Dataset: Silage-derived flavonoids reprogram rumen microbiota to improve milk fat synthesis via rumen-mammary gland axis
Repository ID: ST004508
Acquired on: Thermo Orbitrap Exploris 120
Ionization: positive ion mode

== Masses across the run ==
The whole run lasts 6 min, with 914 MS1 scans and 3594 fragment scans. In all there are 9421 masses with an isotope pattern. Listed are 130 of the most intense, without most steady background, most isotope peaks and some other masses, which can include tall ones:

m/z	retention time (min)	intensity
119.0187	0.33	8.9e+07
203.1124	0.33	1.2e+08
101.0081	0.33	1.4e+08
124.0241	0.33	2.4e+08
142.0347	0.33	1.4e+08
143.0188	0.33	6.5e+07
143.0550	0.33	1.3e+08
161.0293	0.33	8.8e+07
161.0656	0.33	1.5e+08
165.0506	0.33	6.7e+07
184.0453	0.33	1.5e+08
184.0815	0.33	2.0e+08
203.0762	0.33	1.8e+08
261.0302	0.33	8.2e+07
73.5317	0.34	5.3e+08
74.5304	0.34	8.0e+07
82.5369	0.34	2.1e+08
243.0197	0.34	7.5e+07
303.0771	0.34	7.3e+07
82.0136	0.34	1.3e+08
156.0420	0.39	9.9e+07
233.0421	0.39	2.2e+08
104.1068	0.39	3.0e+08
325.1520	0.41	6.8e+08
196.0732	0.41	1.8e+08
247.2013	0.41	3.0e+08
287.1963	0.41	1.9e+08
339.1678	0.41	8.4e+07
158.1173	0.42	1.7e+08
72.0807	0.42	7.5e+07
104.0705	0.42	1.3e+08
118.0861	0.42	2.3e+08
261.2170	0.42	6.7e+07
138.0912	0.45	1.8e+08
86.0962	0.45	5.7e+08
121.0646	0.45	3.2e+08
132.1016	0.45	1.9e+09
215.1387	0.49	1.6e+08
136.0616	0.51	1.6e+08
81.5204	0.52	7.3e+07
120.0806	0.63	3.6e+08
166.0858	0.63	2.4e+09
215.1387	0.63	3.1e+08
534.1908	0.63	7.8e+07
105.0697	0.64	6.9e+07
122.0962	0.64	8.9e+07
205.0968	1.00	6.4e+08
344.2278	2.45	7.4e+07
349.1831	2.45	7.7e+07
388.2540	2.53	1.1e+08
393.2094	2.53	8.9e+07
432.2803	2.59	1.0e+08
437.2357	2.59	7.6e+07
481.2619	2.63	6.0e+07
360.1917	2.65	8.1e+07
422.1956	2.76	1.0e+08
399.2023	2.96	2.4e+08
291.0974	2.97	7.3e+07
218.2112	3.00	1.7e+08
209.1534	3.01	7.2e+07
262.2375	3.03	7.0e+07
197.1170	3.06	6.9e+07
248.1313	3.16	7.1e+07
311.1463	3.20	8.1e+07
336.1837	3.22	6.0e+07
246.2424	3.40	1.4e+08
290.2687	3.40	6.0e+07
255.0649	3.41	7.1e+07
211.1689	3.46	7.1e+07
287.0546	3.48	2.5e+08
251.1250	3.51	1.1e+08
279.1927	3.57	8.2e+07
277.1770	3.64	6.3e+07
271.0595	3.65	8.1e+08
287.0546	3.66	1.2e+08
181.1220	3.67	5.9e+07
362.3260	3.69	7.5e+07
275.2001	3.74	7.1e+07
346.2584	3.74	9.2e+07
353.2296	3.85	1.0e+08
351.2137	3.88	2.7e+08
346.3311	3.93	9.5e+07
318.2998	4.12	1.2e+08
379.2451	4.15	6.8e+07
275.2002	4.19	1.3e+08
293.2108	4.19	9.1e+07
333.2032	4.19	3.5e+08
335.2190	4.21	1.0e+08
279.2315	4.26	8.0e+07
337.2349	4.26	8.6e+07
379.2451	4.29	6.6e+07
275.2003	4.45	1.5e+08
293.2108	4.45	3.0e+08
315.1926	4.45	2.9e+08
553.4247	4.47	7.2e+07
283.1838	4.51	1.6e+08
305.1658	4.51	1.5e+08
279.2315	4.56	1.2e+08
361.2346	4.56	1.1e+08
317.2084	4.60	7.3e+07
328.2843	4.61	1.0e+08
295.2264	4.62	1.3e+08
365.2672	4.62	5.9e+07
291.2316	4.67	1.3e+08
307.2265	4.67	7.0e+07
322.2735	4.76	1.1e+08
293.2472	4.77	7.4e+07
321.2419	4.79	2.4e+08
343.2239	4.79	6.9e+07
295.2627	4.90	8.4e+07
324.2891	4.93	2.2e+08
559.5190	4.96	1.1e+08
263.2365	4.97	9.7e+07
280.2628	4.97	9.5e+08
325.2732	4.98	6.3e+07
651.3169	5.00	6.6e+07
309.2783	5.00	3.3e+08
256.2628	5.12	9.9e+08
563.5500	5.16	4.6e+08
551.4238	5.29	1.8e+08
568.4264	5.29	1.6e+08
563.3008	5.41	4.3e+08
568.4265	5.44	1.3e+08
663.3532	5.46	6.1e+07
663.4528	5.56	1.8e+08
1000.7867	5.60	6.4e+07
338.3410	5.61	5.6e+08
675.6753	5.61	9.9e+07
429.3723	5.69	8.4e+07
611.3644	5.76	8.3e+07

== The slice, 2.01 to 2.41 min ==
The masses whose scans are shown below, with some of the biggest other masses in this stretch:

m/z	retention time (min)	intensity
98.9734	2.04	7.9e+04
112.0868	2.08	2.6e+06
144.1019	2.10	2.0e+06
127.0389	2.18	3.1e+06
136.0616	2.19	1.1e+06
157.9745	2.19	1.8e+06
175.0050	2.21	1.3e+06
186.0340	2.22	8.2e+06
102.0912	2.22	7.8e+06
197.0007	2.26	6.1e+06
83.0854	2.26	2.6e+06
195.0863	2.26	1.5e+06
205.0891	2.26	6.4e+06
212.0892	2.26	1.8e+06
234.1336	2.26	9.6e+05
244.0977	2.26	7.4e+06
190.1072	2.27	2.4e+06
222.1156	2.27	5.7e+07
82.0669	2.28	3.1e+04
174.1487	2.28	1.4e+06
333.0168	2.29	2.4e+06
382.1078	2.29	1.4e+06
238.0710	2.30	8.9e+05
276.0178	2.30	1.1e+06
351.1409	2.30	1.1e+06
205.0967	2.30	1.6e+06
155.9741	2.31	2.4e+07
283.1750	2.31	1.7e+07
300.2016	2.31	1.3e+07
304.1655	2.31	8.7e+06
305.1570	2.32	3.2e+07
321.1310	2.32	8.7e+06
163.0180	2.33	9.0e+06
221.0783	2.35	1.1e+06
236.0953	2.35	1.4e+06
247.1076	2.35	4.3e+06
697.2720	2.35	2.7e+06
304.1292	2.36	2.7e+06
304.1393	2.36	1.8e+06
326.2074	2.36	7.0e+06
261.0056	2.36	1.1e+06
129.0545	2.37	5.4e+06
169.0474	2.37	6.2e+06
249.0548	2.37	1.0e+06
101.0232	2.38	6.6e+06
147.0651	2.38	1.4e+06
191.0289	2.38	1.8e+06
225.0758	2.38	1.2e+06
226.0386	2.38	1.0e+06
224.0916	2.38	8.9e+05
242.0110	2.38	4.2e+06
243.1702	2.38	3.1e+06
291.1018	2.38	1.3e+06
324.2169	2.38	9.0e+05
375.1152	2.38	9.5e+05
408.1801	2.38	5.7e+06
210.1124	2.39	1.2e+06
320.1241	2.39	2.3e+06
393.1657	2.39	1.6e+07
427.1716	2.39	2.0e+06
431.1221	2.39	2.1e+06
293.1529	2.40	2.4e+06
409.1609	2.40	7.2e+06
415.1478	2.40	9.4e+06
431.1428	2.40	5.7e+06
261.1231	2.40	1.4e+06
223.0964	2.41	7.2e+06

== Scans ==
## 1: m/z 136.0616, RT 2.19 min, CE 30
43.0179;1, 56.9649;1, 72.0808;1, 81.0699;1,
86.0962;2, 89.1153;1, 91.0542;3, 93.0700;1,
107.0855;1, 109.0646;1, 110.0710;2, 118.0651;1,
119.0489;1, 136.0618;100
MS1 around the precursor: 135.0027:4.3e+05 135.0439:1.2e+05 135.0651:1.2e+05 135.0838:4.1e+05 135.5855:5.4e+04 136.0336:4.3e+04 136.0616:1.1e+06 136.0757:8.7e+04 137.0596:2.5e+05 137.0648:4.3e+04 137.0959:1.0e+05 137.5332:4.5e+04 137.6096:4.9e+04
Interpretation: Ion formula probably C5H6N5+.

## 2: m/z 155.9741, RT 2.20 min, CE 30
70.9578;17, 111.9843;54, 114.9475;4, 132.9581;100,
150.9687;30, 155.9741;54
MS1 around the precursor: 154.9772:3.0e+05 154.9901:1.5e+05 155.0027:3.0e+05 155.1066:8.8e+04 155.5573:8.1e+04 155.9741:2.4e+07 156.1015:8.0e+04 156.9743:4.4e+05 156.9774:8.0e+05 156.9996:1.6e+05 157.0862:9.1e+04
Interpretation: Reads as inorganic or metal-containing ion. (p = 0.80)

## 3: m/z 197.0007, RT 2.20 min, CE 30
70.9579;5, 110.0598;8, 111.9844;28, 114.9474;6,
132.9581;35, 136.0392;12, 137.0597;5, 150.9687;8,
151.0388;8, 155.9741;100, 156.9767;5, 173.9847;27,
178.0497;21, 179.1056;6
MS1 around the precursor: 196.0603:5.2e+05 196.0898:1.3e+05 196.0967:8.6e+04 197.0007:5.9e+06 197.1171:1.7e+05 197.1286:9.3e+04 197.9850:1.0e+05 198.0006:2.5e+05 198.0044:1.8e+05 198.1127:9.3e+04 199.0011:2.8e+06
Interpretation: Reads as inorganic or metal-containing ion. (p = 0.80)

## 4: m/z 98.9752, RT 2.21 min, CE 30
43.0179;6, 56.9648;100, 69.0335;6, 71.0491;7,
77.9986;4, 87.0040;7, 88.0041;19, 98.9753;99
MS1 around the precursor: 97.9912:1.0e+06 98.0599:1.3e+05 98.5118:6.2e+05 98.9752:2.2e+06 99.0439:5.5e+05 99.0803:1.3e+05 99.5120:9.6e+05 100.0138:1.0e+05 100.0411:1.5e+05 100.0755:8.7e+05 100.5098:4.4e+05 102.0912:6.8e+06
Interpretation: Mass differences fit C2H2O to 56.9648. No formula scored well. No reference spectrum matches. The spectrum may be mixed.

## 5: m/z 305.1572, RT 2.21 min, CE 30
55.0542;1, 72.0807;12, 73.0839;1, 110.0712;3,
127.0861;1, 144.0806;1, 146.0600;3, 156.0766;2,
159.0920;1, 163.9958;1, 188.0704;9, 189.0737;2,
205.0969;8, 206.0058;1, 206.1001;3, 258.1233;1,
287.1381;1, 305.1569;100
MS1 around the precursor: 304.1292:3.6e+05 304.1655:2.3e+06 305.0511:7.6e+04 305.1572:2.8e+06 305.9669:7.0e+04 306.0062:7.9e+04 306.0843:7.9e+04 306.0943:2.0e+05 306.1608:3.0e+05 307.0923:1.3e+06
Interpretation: Composition C12H26NaO7+; not identified further. This ion alone may not settle the call.

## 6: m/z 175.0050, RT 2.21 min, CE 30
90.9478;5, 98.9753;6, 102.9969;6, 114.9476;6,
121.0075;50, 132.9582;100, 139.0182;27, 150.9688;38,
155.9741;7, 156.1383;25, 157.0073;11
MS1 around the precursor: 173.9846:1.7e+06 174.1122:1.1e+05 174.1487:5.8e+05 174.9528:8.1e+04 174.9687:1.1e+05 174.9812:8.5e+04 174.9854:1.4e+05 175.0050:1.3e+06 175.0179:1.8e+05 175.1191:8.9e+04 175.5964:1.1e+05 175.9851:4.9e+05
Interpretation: Reads as inorganic or metal-containing ion. (p = 0.80) The spectrum may be mixed.

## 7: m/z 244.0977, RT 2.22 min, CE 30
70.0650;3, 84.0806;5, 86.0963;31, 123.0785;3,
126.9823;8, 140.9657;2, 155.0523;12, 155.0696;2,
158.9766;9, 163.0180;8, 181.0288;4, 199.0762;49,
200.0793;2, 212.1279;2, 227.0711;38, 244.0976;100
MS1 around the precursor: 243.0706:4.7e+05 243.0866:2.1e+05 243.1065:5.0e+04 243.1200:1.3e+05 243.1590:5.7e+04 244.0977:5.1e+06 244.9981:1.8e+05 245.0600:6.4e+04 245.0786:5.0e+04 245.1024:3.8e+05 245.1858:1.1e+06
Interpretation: Ion C9H19NNaO3S+, likely [M+Na]+ of C9H19NO3S; structure open. (p = 0.77).
Ranked candidates for C9H19NO3S [M+Na]+: 3-sulfanylhexan-1-ol-cysteine, CCCC(CCO)SCC(N)C(=O)O (0.14) | other (0.86)
Annotated peaks: 70.0650: C4H8N+ (loss of C5H11NaO3S) | 84.0806: C5H10N+ (loss of C4H9NaO3S) | 86.0963: C5H12N+ (loss of C4H7NaO3S) | 123.0785: C6H12NaO+ (loss of C3H7NO2S) | 126.9823: C3H4NaO2S+ (loss of C6H15NO) | 155.0523: C8H11OS+ | 199.0762: C8H16NaO2S+ (loss of CH3NO) | 227.0711: C9H16NaO3S+ (loss of NH3) | 244.0976: precursor

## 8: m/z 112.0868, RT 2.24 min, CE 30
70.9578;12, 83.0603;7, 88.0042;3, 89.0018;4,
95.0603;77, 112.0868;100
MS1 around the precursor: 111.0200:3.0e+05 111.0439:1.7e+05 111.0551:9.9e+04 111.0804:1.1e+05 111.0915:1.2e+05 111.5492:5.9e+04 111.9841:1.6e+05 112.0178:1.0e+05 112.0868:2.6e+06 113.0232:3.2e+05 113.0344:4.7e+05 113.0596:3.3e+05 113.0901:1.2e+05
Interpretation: Tentatively Histamine, NCCc1c[nH]cn1 (C5H9N3, [M+H]+). This spectrum alone may not be enough to confirm it. (p = 0.67).
Ranked candidates for C5H9N3 [M+H]+: Histamine, NCCc1c[nH]cn1 (0.67) | other (0.33)
Annotated peaks: 83.0603: C4H7N2+ (loss of CH3N) | 95.0603: C5H7N2+ (loss of NH3) | 112.0868: precursor

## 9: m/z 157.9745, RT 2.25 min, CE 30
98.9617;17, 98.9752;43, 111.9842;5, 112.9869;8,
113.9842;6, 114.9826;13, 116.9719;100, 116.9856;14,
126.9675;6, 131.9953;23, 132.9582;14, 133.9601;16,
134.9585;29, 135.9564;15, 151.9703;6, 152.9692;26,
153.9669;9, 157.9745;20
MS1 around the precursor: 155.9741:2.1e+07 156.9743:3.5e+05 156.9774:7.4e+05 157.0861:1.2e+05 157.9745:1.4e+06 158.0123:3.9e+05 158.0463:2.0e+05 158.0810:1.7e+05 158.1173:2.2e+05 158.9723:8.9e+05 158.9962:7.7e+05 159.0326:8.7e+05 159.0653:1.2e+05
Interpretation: Reads as inorganic or metal-containing ion. (p = 0.80)

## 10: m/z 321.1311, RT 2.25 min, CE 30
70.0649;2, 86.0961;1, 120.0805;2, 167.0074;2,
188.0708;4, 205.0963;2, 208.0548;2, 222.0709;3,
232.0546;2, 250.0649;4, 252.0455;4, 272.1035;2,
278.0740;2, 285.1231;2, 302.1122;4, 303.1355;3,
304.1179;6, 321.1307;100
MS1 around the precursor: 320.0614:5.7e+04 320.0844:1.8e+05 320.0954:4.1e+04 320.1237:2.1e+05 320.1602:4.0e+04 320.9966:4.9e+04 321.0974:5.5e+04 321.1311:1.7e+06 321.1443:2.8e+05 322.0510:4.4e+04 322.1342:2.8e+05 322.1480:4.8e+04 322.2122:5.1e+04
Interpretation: Appears at about the same time as scan 5, and the two masses fit one molecule, C12H26O7, as [M+Na]+ there and [M+K]+ here. Going by this scan only: Fragments with one fitting formula: 120.0805 C8H10N+, 86.0961 C5H12N+, 70.0649 C4H8N+. Possible markers: 120.0805 (phenylalanine immonium), 86.0961 (leucine or isoleucine immonium), 70.0649 (proline immonium). No formula scored well. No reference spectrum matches.

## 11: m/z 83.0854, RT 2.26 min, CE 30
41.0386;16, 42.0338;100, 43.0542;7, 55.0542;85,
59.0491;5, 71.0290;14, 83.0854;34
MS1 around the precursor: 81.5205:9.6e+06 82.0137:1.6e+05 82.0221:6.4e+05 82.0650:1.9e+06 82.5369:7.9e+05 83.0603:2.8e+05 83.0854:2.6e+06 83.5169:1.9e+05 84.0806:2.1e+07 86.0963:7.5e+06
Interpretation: Composition C6H11+; not identified further.

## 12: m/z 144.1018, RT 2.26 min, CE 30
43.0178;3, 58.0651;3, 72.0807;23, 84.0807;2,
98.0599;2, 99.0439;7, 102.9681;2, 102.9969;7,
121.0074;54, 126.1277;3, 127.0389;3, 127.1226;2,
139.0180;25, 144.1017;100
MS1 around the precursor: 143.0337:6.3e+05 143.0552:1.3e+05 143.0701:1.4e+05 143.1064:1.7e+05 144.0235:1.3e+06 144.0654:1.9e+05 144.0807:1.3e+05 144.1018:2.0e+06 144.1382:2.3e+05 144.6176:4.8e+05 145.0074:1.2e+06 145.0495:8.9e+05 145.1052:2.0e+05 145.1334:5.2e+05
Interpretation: Composition C7H14NO2+; not identified further. May be an in-source fragment. The spectrum may be mixed.

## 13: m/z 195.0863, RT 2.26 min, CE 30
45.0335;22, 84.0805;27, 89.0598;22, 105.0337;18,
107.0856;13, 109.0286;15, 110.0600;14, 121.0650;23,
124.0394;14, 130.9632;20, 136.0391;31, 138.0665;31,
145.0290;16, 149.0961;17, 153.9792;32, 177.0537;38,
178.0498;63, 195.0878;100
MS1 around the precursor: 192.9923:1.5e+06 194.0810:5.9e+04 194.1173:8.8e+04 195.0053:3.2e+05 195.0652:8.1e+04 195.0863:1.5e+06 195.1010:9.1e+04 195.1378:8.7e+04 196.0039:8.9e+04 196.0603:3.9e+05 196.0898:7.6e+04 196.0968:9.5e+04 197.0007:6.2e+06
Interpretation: Fragments with one fitting formula: 138.0665 C6H8N3O+, 124.0394 C6H6NO2+, 110.0600 C6H8NO+, 89.0598 C4H9O2+, 84.0805 C5H10N+, 45.0335 C2H5O+. Possible markers: 89.0598 (polyethylene glycol unit), 84.0805 (lysine or pipecolate immonium). No formula scored well. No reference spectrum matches.

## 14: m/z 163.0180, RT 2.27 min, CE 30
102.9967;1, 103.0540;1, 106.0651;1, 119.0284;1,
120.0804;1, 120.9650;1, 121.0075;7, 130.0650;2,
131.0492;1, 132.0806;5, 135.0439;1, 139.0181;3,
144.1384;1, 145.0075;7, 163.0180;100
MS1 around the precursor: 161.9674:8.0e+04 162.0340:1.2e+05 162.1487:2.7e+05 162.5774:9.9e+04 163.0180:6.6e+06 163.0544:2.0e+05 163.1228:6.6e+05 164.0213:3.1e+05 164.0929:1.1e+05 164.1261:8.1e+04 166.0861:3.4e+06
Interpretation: Mass differences fit H2O to 145.0075, C2H2O to 121.0075, CO2 to 119.0284, C2H4O2 to 102.9967. No formula scored well. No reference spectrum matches.

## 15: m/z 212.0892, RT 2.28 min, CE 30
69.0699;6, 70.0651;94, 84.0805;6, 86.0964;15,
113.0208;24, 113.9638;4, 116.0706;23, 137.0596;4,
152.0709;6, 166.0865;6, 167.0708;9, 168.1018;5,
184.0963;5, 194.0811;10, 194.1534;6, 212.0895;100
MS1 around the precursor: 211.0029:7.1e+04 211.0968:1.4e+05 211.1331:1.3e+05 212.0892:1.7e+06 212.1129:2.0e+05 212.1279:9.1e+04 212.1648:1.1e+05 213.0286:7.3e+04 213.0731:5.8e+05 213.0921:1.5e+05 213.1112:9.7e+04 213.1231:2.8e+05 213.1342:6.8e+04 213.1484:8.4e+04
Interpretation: [M+Na]+ of C8H15NO4; a weak lead is N-Lactoyl-valine (N-Lac-Val), CC(O)C(=O)NC(C(=O)O)C(C)C or something close to it. (p = 0.55). Likely class: Carboxylic acids and derivatives.
Ranked candidates for C8H15NO4 [M+Na]+: N-Lactoyl-valine (N-Lac-Val), CC(O)C(=O)NC(C(=O)O)C(C)C (0.47) | CCCC(NC(=O)C(C)O)C(=O)O (in silico) (0.03) | other (0.50)
Annotated peaks: 69.0699: C5H9+ (loss of C3H6NNaO4) | 70.0651: C4H8N+ (loss of C4H7NaO4) | 84.0805: C5H10N+ (loss of C3H5NaO4) | 86.0964: C5H12N+ (loss of C3H3NaO4) | 113.0208: C3H6NaO3+ (loss of C5H9NO) | 116.0706: C5H10NO2+ (loss of C3H5NaO2) | 137.0596: C8H9O2+ | 152.0709: C8H10NO2+ | 212.0895: precursor

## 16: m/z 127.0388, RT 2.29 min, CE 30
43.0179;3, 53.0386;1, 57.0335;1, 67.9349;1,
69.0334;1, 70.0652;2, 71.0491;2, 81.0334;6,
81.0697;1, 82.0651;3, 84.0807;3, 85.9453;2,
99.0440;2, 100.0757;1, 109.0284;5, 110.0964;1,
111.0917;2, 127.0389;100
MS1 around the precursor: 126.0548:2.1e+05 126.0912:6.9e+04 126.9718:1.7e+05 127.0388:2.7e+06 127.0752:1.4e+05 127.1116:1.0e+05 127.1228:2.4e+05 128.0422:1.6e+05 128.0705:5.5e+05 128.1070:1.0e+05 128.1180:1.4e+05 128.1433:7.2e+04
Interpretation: Mass differences fit H2O to 109.0284, CO to 99.0440, CH2O2 to 81.0334, C2H2O3 to 53.0386. Fragments with one fitting formula: 109.0284 C6H5O2+, 99.0440 C5H7O2+, 81.0334 C5H5O+, 71.0491 C4H7O+, 69.0334 C4H5O+, 57.0335 C3H5O+, 53.0386 C4H5+, 43.0179 C2H3O+. No formula scored well. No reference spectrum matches.

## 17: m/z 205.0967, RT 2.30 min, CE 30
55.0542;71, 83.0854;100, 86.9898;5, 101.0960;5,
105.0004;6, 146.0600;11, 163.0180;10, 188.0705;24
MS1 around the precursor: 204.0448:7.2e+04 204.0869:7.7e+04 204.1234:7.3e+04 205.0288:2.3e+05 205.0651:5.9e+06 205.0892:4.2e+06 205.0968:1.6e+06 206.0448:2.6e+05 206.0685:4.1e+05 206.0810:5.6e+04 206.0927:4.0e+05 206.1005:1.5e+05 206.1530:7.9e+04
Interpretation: Composition C11H13N2O2+; not identified further. The spectrum may be mixed.

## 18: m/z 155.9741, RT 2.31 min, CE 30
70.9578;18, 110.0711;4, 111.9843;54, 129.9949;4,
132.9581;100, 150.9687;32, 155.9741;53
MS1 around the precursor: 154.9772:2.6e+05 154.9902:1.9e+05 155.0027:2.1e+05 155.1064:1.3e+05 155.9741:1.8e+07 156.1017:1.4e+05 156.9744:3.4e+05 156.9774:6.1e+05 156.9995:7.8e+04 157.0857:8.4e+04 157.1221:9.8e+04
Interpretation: Reads as inorganic or metal-containing ion. (p = 0.80)

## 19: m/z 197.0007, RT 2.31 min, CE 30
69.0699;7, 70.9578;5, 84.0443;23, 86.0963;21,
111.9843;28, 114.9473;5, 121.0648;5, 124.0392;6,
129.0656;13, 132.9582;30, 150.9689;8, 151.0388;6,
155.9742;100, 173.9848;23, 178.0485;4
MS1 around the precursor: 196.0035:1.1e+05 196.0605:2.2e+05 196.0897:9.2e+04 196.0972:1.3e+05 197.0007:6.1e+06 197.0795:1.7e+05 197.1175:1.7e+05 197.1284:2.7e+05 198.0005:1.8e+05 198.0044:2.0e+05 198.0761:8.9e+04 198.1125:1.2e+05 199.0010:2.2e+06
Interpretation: No formula scored well. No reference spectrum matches.

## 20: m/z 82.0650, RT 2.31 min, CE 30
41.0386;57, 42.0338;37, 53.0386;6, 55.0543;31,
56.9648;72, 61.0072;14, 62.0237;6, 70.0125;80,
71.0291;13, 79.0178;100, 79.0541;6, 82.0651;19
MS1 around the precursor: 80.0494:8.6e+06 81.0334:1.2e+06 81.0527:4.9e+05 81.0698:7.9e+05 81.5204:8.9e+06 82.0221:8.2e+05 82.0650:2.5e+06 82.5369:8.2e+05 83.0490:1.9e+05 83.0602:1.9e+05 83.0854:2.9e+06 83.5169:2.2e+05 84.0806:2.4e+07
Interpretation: Ion formula probably C5H8N+. This ion alone may not settle the call. Some main peaks are unassigned, so the spectrum may be mixed. The spectrum may be mixed.

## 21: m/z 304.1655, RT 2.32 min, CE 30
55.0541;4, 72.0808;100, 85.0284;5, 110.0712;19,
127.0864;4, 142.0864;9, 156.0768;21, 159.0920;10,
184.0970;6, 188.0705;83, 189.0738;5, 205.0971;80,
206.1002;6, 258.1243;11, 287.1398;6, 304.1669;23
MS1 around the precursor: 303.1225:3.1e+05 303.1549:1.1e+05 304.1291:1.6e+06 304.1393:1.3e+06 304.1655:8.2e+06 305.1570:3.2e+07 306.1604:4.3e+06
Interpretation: Neutral formula C16H21N3O3 ([M+H]+); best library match Val-trp, SMILES CC(C)C(N)C(=O)NC(Cc1c[nH]c2ccccc12)C(=O)O. Compound class: Organic acids and derivatives / Carboxylic acids and derivatives.
Annotated peaks: 55.0541: C4H7+ | 72.0808: C4H10N+ valine immonium | 110.0712: C5H8N3+ (loss of C11H14O3) | 127.0864: C6H11N2O+ (loss of C10H11NO2) | 156.0768: C6H10N3O2+ (loss of C10H12O) | 159.0920: C10H11N2+ tryptophan immonium | 188.0705: C11H10NO2+ (loss of C5H12N2O) | 205.0971: C11H13N2O2+ (loss of C5H9NO) | 287.1398: C16H19N2O3+ (loss of NH3) | 304.1669: precursor

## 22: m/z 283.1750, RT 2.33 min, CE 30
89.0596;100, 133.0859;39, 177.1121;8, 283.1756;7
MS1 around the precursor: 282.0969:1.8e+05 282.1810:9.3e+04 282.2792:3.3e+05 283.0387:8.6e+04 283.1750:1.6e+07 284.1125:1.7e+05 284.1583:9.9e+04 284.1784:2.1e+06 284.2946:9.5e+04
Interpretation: Appears at about the same time as scan 5, and together they fit one molecule, C12H26O7, as [M+Na]+ there and [M+H]+ here. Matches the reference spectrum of Hexaethylene glycol. Formula C12H26O7, ion [M+H]+, structure OCCOCCOCCOCCOCCOCCO. (Organic oxygen compounds / Organooxygen compounds).
Annotated peaks: 89.0596: C4H9O2+ (loss of C8H18O5) | 133.0859: C6H13O3+ (loss of C6H14O4) | 177.1121: C8H17O4+ (loss of C4H10O3) | 283.1756: precursor

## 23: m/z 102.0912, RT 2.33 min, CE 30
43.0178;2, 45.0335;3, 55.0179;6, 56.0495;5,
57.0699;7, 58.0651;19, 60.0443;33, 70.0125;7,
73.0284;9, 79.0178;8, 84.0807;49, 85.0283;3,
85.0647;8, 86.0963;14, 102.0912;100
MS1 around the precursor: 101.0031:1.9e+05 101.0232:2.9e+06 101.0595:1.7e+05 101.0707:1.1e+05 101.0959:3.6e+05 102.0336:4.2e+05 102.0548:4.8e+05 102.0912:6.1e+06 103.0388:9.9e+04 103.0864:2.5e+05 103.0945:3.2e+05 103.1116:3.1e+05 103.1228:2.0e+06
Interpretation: Composition C5H12NO+; not identified further. (p = 0.98).
Annotated peaks: 43.0178: C2H3O+ (loss of C3H9N) | 45.0335: C2H5O+ (loss of C3H7N) | 55.0179: C3H3O+ | 56.0495: C3H6N+ (loss of C2H6O) | 57.0699: C4H9+ (loss of CH3NO) | 58.0651: C3H8N+ (loss of C2H4O) | 60.0443: C2H6NO+ (loss of C3H6) | 84.0807: C5H10N+ (loss of H2O) | 85.0647: C5H9O+ (loss of NH3) | 102.0912: precursor

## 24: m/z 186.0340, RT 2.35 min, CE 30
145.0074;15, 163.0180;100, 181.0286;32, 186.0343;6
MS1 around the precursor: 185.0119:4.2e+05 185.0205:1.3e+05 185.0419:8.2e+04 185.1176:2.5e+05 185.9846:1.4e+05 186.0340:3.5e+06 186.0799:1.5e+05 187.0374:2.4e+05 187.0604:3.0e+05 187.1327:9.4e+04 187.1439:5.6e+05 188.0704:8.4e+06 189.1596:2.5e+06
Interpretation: Reads as metal adduct ion. (p = 0.63)

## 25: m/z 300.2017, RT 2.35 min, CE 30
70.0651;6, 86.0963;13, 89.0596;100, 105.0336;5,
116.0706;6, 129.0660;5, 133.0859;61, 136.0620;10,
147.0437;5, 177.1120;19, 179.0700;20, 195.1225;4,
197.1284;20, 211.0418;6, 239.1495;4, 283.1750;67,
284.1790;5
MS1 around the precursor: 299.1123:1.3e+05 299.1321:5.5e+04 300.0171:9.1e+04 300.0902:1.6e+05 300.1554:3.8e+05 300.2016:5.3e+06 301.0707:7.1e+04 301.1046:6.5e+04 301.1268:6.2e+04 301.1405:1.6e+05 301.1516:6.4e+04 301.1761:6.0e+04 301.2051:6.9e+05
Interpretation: Elutes with scan 22, and together they fit one molecule, C12H26O7, as [M+H]+ there and [M+NH4]+ here. C12H26O7, seen as [M+NH4]+; assigned to Hexaethylene glycol, OCCOCCOCCOCCOCCOCCO. (p = 0.94). Likely class: Organooxygen compounds.
Ranked candidates for C12H26O7 [M+NH4]+: Hexaethylene glycol, OCCOCCOCCOCCOCCOCCO (0.94) | other (0.06)
Annotated peaks: 89.0596: C4H9O2+ | 105.0336: C7H5O+ | 133.0859: C6H13O3+ | 195.1225: C8H19O5+ (loss of C4H11NO2) | 239.1495: C10H23O6+ (loss of C2H7NO) | 283.1750: C12H27O7+ (loss of NH3)

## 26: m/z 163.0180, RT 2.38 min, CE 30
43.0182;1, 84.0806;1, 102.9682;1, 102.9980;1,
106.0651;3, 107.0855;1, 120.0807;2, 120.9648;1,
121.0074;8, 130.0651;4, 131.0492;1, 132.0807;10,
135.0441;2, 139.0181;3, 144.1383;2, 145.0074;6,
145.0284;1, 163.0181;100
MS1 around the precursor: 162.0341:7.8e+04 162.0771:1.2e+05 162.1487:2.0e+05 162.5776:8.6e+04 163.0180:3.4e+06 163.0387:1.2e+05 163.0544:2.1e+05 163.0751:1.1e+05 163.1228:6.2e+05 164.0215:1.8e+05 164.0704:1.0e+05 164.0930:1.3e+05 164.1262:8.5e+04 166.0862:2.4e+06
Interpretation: Mass differences fit H2O to 145.0074, C2H2O to 121.0074. Fragments with one fitting formula: 43.0182 C2H3O+. No formula scored well. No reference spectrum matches.

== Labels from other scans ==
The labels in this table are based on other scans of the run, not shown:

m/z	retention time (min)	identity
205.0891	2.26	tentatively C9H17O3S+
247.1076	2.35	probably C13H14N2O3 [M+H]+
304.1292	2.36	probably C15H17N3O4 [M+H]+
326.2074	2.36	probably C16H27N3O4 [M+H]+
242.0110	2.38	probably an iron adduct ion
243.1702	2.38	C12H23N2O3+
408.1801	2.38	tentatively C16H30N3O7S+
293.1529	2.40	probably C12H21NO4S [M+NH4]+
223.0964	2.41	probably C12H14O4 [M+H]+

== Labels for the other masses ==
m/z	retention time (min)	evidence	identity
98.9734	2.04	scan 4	unknown
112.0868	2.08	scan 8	tentatively Histamine, C5H9N3 [M+H]+
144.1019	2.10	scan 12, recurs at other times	probably C7H14NO2+ (the spectrum may be mixed) (perhaps background, or a peak's tail)
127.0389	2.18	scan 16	unknown
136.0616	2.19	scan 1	tentatively C5H6N5+
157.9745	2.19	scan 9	probably an inorganic or metal-containing ion
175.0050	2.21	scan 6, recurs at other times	probably an inorganic or metal-containing ion (perhaps background, or a peak's tail)
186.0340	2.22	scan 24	probably a metal adduct ion
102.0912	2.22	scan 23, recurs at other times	C5H12NO+ (perhaps background, or a peak's tail)
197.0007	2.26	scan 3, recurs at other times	probably an inorganic or metal-containing ion (perhaps background, or a peak's tail)
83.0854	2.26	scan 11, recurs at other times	probably C6H11+ (perhaps background, or a peak's tail)
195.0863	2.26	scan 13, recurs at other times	unknown (perhaps background, or a peak's tail)
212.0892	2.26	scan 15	tentatively N-Lactoyl-valine (N-Lac-Val) or an isomer, C8H15NO4 [M+Na]+
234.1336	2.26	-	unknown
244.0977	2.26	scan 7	probably C9H19NO3S [M+Na]+
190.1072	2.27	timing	probably [M+H]+ of the molecule that gives 212.0892 (tentatively N-Lactoyl-valine (N-Lac-Val) or an isomer)
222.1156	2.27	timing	probably [M+H]+ of the molecule that gives 244.0977 (C9H19NO3S)
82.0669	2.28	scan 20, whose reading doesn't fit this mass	unknown
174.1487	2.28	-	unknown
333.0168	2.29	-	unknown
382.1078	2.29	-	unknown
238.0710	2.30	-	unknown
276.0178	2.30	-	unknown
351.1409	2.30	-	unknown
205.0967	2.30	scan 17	probably C11H13N2O2+ (the spectrum may be mixed)
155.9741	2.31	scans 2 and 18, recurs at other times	probably an inorganic or metal-containing ion (perhaps background, or a peak's tail)
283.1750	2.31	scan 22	putatively Hexaethylene glycol, C12H26O7 [M+H]+, usually a lab contaminant
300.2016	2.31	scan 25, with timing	probably [M+NH4]+ of the molecule that gives 283.1750 (putatively Hexaethylene glycol), usually a lab contaminant
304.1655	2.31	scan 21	putatively Val-trp, C16H21N3O3 [M+H]+
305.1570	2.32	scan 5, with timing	probably [M+Na]+ of the molecule that gives 283.1750 (putatively Hexaethylene glycol), usually a lab contaminant
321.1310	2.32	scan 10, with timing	probably [M+K]+ of the molecule that gives 283.1750 (putatively Hexaethylene glycol), usually a lab contaminant
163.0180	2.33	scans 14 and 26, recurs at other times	unknown (perhaps background, or a peak's tail)
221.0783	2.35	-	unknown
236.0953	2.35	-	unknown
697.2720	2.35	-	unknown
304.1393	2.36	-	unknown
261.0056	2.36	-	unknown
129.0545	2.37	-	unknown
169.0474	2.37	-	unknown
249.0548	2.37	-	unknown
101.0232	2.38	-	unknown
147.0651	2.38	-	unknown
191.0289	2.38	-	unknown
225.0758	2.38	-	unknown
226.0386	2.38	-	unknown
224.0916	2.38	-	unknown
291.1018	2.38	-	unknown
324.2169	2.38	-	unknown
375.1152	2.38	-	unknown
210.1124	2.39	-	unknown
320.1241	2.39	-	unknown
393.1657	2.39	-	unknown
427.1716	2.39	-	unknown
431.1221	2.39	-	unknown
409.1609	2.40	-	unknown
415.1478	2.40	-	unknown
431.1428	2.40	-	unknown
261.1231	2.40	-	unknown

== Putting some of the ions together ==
- At 2.26 min, 2 masses probably come from one molecule, tentatively N-Lactoyl-valine (N-Lac-Val) or an isomer (C8H15NO4): 212.0892 [M+Na]+ and 190.1072 [M+H]+.
- At 2.26 min, 2 masses probably come from one molecule, C9H19NO3S: 244.0977 [M+Na]+ and 222.1156 [M+H]+.
- At 2.31 min, 4 masses probably come from one molecule, putatively Hexaethylene glycol (C12H26O7), usually a lab contaminant: 283.1750 [M+H]+, 305.1570 [M+Na]+, 300.2016 [M+NH4]+ and 321.1310 [M+K]+.